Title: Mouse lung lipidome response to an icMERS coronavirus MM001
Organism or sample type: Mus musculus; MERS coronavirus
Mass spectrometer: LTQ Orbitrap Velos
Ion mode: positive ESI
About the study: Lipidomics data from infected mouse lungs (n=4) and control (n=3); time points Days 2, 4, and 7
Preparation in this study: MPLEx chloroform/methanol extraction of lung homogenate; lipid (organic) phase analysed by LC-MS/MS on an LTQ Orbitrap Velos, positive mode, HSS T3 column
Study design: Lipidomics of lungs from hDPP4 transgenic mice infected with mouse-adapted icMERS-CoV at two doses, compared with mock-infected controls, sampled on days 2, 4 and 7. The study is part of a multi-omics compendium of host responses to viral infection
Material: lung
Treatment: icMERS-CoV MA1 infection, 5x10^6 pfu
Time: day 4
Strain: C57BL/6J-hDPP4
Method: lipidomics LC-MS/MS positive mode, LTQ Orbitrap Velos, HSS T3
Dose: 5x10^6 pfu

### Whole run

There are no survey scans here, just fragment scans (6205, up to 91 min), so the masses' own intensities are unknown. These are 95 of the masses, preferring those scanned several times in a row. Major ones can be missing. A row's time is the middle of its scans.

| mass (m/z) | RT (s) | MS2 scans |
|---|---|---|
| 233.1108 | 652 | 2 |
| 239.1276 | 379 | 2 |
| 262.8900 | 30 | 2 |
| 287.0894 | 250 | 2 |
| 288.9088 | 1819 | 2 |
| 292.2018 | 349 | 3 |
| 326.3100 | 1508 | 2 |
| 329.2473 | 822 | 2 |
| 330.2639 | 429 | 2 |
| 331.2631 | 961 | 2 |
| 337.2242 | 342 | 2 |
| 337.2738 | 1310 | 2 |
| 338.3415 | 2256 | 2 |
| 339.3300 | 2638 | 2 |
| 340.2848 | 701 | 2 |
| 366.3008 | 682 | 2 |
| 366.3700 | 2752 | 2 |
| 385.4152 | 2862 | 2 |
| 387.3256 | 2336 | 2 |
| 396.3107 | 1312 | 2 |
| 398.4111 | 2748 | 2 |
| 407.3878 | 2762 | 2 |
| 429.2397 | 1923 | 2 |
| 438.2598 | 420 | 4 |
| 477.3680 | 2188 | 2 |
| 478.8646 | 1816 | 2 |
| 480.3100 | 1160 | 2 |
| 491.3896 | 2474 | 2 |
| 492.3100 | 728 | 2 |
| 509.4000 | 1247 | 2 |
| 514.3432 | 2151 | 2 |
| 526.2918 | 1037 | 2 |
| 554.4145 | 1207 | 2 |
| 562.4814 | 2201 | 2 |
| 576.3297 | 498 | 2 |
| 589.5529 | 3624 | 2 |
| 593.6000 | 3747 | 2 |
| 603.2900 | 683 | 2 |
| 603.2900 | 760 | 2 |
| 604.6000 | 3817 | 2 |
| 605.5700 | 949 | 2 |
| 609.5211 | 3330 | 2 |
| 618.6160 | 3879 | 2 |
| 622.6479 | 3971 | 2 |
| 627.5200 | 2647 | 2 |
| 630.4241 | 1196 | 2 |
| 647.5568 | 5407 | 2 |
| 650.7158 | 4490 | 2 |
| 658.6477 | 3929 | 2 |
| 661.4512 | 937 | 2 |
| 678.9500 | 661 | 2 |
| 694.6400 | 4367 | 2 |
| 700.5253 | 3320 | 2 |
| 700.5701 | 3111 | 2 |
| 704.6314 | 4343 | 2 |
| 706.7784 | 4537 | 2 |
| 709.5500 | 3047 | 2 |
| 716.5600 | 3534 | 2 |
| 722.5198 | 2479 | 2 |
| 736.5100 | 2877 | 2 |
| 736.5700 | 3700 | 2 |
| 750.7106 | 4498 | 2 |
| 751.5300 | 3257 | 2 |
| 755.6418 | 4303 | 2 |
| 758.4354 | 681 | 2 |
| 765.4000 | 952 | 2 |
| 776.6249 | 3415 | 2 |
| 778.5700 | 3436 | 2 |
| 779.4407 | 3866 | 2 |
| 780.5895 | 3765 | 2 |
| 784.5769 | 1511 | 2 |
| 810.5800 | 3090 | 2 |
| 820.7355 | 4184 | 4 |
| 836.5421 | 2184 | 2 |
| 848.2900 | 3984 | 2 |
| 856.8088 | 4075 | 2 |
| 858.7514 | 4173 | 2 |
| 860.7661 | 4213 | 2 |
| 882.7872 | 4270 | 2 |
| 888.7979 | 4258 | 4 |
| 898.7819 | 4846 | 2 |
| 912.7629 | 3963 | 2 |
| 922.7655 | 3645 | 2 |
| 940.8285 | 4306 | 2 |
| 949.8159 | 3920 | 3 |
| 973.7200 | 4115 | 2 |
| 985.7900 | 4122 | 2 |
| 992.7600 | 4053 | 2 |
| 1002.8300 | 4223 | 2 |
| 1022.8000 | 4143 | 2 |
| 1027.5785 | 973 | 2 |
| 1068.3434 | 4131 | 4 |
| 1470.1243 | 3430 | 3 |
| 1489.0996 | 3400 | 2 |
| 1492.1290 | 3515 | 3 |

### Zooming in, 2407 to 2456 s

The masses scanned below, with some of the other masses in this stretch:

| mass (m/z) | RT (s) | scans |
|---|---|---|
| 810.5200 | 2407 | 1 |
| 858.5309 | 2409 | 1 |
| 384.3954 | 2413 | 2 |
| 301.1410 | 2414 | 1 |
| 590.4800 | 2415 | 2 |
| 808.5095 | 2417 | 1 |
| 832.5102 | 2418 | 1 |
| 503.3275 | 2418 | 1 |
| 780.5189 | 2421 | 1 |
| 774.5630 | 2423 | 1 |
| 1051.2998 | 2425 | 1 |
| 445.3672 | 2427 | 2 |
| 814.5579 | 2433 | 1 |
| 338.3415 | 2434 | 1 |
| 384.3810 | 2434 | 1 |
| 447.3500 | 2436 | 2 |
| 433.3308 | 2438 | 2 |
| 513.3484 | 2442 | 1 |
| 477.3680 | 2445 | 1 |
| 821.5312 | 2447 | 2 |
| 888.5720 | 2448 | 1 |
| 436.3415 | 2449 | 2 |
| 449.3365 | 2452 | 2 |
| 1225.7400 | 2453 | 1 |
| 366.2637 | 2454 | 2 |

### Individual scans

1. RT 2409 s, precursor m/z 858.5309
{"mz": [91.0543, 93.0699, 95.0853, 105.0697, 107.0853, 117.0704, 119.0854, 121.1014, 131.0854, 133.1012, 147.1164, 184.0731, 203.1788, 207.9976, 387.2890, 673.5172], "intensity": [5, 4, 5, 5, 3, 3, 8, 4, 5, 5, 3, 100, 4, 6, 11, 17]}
Likely formula C48H76NO10P ([M+H]+, ion C48H77NO10P+).
Peak assignments: 91.0543 C7H7+ | 93.0699 C7H9+ | 95.0853 C7H11+ | 105.0697 C8H9+ | 119.0854 C9H11+ | 131.0854 C10H11+ | 133.1012 C10H13+ | 184.0731 C5H15NO4P+ | 203.1788 C15H23+ | 387.2890 C25H39O3+

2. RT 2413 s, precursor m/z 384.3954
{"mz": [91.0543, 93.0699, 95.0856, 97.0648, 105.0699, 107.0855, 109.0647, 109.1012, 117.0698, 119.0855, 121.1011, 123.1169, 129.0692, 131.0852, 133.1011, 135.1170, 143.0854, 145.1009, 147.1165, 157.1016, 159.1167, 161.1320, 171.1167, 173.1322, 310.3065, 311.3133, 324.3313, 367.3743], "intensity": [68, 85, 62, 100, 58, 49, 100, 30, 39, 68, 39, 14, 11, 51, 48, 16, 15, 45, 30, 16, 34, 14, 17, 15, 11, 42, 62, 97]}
Fragments with one fitting formula: 173.1322 C13H17+, 171.1167 C13H15+, 161.1320 C12H17+, 159.1167 C12H15+, 157.1016 C12H13+, 147.1165 C11H15+, 145.1009 C11H13+, 143.0854 C11H11+, 135.1170 C10H15+, 133.1011 C10H13+, 131.0852 C10H11+, 123.1169 C9H15+, 121.1011 C9H13+, 119.0855 C9H11+, 117.0698 C9H9+, 109.1012 C8H13+, 107.0855 C8H11+, 105.0699 C8H9+, 95.0856 C7H11+, 93.0699 C7H9+, 91.0543 C7H7+. Commonly read as 91.0543 (benzyl or tropylium), though other structures fit.

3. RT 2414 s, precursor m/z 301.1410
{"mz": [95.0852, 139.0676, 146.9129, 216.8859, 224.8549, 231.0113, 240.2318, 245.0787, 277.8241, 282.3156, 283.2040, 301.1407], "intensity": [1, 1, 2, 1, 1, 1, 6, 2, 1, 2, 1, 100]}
Neutral losses: C4H8 to 245.0787. Fragments with one fitting formula: 95.0852 C7H11+.

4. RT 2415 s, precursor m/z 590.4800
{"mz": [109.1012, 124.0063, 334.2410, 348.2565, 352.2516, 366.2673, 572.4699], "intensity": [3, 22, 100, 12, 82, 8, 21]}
[M+H]+ of C33H67NO5S; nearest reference CCCCCCCCCCCCCCCC(O)C(CS(=O)(=O)O)NC(=O)CCCCCCCCCCCCCC, or a close isomer. The spectrum does not place double bonds or branches.
Peak assignments: 109.1012 C8H13+ | 124.0063 C2H6NO3S+ | 334.2410 C17H36NO3S+ | 348.2565 C18H38NO3S+ | 352.2516 C17H38NO4S+ | 366.2673 C18H40NO4S+ | 572.4699 C33H66NO4S+

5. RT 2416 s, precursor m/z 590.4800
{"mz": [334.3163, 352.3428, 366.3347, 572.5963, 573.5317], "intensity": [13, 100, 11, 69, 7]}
Ion formula C33H68NO5S+; adduct and structure open. A better scan would help confirm this.

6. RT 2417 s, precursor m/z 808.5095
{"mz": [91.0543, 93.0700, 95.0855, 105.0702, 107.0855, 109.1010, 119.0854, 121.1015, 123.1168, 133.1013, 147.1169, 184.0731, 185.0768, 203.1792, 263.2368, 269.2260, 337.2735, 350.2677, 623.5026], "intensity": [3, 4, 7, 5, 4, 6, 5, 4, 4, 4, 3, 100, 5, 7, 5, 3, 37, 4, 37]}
Lipid: PS 38:6 (C44H74NO10P, [M+H]+). Only the total of carbons and double bonds is known.
Peak assignments: 93.0700 C7H9+ | 95.0855 C7H11+ | 105.0702 C8H9+ | 109.1010 C8H13+ | 119.0854 C9H11+ | 123.1168 C9H15+ | 133.1013 C10H13+ | 203.1792 C15H23+ | 263.2368 C18H31O+ | 337.2735 C21H37O3+ | 350.2677 C21H36NO3+

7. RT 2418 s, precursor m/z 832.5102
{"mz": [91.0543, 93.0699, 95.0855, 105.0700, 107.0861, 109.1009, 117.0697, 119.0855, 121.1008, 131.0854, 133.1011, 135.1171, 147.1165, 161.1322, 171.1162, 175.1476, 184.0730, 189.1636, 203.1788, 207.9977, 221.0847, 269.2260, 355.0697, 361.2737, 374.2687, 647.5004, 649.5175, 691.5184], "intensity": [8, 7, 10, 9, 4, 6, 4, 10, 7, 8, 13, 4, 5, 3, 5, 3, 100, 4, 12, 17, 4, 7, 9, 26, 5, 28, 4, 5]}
A weak lead: PS 40:8, C46H74NO10P, [M+H]+.
Peak assignments: 91.0543 C7H7+ | 93.0699 C7H9+ | 95.0855 C7H11+ | 105.0700 C8H9+ | 109.1009 C8H13+ | 117.0697 C9H9+ | 119.0855 C9H11+ | 121.1008 C9H13+ | 131.0854 C10H11+ | 133.1011 C10H13+ | 147.1165 C11H15+ | 171.1162 C13H15+ | 184.0730 C5H15NO4P+ | 189.1636 C14H21+ | 203.1788 C15H23+ | 269.2260 C20H29+ | 361.2737 C23H37O3+ | 374.2687 C23H36NO3+

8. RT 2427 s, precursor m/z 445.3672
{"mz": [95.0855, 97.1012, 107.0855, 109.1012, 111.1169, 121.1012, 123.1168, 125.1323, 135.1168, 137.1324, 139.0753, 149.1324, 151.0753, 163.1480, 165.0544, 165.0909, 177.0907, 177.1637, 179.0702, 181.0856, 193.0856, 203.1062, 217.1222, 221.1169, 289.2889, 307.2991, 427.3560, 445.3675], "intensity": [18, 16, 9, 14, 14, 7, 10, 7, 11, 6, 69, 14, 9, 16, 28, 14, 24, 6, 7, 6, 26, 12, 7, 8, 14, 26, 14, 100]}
Ion formula C29H49O3+; adduct and structure open.
Peak assignments: 95.0855 C7H11+ | 97.1012 C7H13+ | 107.0855 C8H11+ | 109.1012 C8H13+ | 111.1169 C8H15+ | 121.1012 C9H13+ | 123.1168 C9H15+ | 125.1323 C9H17+ | 135.1168 C10H15+ | 137.1324 C10H17+ | 139.0753 C8H11O2+ | 149.1324 C11H17+ | 151.0753 C9H11O2+ | 163.1480 C12H19+ | 165.0544 C9H9O3+ | 165.0909 C10H13O2+ | 177.0907 C11H13O2+ | 177.1637 C13H21+ | 179.0702 C10H11O3+ | 181.0856 C10H13O3+ | 193.0856 C11H13O3+ | 203.1062 C13H15O2+ | 217.1222 C14H17O2+ | 221.1169 C13H17O3+ | 289.2889 C21H37+ | 307.2991 C21H39O+ | 427.3560 C29H47O2+ | 445.3675 precursor

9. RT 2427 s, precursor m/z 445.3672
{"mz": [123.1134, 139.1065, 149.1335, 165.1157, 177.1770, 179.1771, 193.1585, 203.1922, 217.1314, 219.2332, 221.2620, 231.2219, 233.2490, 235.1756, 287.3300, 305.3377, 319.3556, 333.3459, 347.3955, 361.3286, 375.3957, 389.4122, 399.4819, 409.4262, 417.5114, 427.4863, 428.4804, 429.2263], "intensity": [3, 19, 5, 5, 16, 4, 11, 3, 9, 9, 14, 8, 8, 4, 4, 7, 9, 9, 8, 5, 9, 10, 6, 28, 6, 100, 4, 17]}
Ion formula probably C29H49O3+. A better scan would help confirm this. Much of the strong signal is not assigned to this ion.

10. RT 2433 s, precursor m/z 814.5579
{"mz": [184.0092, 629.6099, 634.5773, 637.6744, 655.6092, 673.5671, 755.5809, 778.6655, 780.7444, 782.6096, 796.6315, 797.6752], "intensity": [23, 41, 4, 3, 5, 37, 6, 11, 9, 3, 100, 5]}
Ion formula probably C44H81NO10P+.

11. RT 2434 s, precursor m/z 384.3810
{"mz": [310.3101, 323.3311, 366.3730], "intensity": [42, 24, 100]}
A weak lead: NAE 22:0, C24H49NO2, [M+H]+.
Peak assignments: 310.3101 C20H40NO+ | 323.3311 C22H43O+ | 366.3730 C24H48NO+

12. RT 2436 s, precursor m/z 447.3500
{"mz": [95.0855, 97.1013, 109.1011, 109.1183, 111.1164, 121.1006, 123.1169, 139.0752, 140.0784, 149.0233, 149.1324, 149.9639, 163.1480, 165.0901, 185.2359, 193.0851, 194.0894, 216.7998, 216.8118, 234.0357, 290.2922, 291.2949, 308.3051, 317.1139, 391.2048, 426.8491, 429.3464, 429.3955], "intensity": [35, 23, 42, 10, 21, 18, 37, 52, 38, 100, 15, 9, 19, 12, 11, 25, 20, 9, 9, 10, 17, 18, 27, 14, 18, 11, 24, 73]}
Fragments with one fitting formula: 163.1480 C12H19+, 149.1324 C11H17+, 123.1169 C9H15+, 111.1164 C8H15+, 109.1011 C8H13+, 97.1013 C7H13+, 95.0855 C7H11+.

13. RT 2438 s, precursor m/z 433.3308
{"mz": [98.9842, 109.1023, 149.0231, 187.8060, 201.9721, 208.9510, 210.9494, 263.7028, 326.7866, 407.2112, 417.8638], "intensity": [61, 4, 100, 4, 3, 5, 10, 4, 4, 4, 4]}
Ion formula probably C27H45O4+.
Peak assignments: 149.0231 C8H5O3+
Structure candidates for C27H44O4 [M+H]+, most likely first: 16% 2-O-decyl 1-O-nonyl benzene-1,2-dicarboxylate, CCCCCCCCCCOC(=O)c1ccccc1C(=O)OCCCCCCCCC | 84% other

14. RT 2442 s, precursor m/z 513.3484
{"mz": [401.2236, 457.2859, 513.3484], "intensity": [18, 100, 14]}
Ion formula probably C32H50O3P+.
Peak assignments: 401.2236 C24H34O3P+ | 457.2859 C28H42O3P+ | 513.3484 precursor
Structure candidates for C32H49O3P [M+H]+, most likely first: 12% CC(C)COp1oc2c(C(C)(C)C)cc(C(C)(C)C)cc2c2cc(C(C)(C)C)cc(C(C)(C)C)c2o1 | 8% CCCCOp1oc2c(C(C)(C)C)cc(C(C)(C)C)cc2c2cc(C(C)(C)C)cc(C(C)(C)C)c2o1 (in silico) | 4% CC(C)COp1oc2c(CC(C)C)cc(CC(C)C)cc2c2cc(CC(C)C)cc(CC(C)C)c2o1 | 76% other

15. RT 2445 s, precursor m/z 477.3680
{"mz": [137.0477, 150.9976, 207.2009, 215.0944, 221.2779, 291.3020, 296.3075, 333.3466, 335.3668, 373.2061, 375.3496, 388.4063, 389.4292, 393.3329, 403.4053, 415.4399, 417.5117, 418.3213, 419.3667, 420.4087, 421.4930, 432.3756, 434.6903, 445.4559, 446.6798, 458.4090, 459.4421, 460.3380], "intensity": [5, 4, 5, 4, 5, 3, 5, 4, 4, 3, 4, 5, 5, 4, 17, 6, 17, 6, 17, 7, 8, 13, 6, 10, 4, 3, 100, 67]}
Ion formula probably C28H49N2O4+.

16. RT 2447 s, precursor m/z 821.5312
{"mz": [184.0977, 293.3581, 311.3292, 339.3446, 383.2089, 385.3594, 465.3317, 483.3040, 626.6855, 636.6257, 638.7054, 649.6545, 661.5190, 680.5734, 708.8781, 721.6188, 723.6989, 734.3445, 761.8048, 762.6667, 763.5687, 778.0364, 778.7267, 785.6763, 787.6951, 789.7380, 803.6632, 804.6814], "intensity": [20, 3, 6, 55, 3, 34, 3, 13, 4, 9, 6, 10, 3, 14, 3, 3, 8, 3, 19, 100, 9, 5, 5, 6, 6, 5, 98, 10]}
Ion formula probably C46H78O10P+. A better scan would help confirm this. Much of the strong signal is not assigned to this ion.

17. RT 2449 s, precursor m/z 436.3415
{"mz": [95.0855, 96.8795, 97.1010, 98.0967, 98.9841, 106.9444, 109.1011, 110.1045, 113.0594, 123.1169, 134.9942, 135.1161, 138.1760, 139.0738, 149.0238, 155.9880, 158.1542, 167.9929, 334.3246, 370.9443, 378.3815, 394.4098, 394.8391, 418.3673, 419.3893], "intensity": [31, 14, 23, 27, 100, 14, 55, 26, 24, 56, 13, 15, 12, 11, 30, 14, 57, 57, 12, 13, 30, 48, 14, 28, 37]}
Fragments with one fitting formula: 123.1169 C9H15+, 109.1011 C8H13+, 98.0967 C6H12N+, 97.1010 C7H13+, 95.0855 C7H11+.

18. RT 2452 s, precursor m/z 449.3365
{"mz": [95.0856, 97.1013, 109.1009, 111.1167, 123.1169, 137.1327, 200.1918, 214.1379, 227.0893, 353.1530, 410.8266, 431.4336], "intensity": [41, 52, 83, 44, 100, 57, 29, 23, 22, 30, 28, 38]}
Fragments with one fitting formula: 137.1327 C10H17+, 123.1169 C9H15+, 111.1167 C8H15+, 109.1009 C8H13+, 97.1013 C7H13+, 95.0856 C7H11+.

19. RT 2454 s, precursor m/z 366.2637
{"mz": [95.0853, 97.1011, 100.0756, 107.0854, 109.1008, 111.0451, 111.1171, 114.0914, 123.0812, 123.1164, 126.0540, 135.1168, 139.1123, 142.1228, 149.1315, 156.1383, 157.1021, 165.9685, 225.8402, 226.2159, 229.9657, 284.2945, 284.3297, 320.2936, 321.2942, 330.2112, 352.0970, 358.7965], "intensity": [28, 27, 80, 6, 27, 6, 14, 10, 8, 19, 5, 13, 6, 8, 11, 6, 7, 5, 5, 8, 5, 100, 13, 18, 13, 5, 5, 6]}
Fragments with one fitting formula: 157.1021 C12H13+, 139.1123 C9H15O+, 135.1168 C10H15+, 123.1164 C9H15+, 123.0812 C8H11O+, 111.1171 C8H15+, 111.0451 C6H7O2+, 109.1008 C8H13+, 107.0854 C8H11+, 97.1011 C7H13+, 95.0853 C7H11+.

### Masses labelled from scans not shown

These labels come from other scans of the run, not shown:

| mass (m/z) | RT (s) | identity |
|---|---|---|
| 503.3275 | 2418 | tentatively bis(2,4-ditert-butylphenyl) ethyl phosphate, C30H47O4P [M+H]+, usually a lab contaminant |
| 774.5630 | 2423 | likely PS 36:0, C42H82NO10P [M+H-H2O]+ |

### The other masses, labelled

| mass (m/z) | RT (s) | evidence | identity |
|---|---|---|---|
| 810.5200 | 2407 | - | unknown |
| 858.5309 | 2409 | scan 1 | probably C48H76NO10P [M+H]+ |
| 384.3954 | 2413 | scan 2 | unknown |
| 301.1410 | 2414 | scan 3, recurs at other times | unknown (perhaps background, or a peak's tail) |
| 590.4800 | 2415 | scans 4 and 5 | tentatively CCCCCCCCCCCCCCCC(O)C(CS(=O)(=O)O)NC(=O)CCCCCCCCCCCCCC or an isomer, C33H67NO5S [M+H]+ |
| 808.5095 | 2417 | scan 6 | PS 38:6, C44H74NO10P [M+H]+ |
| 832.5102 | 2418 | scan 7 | tentatively PS 40:8, C46H74NO10P [M+H]+ |
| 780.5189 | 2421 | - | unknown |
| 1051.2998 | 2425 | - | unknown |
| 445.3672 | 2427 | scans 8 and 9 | C29H49O3+ |
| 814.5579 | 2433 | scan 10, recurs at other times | tentatively C44H81NO10P+ (perhaps background, or a peak's tail) |
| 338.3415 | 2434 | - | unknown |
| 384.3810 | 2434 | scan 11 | tentatively NAE 22:0, C24H49NO2 [M+H]+ |
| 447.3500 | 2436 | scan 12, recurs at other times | unknown (perhaps background, or a peak's tail) |
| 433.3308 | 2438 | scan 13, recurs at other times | tentatively C27H45O4+ (perhaps background, or a peak's tail) |
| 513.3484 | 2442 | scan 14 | tentatively C32H50O3P+ |
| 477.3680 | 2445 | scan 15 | tentatively C28H49N2O4+ |
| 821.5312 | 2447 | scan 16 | tentatively C46H78O10P+ (the spectrum may be mixed) |
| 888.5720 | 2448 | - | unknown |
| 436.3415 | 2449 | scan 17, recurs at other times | unknown (perhaps background, or a peak's tail) |
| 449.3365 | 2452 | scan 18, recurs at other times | unknown (perhaps background, or a peak's tail) |
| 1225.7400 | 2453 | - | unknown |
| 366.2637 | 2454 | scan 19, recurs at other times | unknown (perhaps background, or a peak's tail) |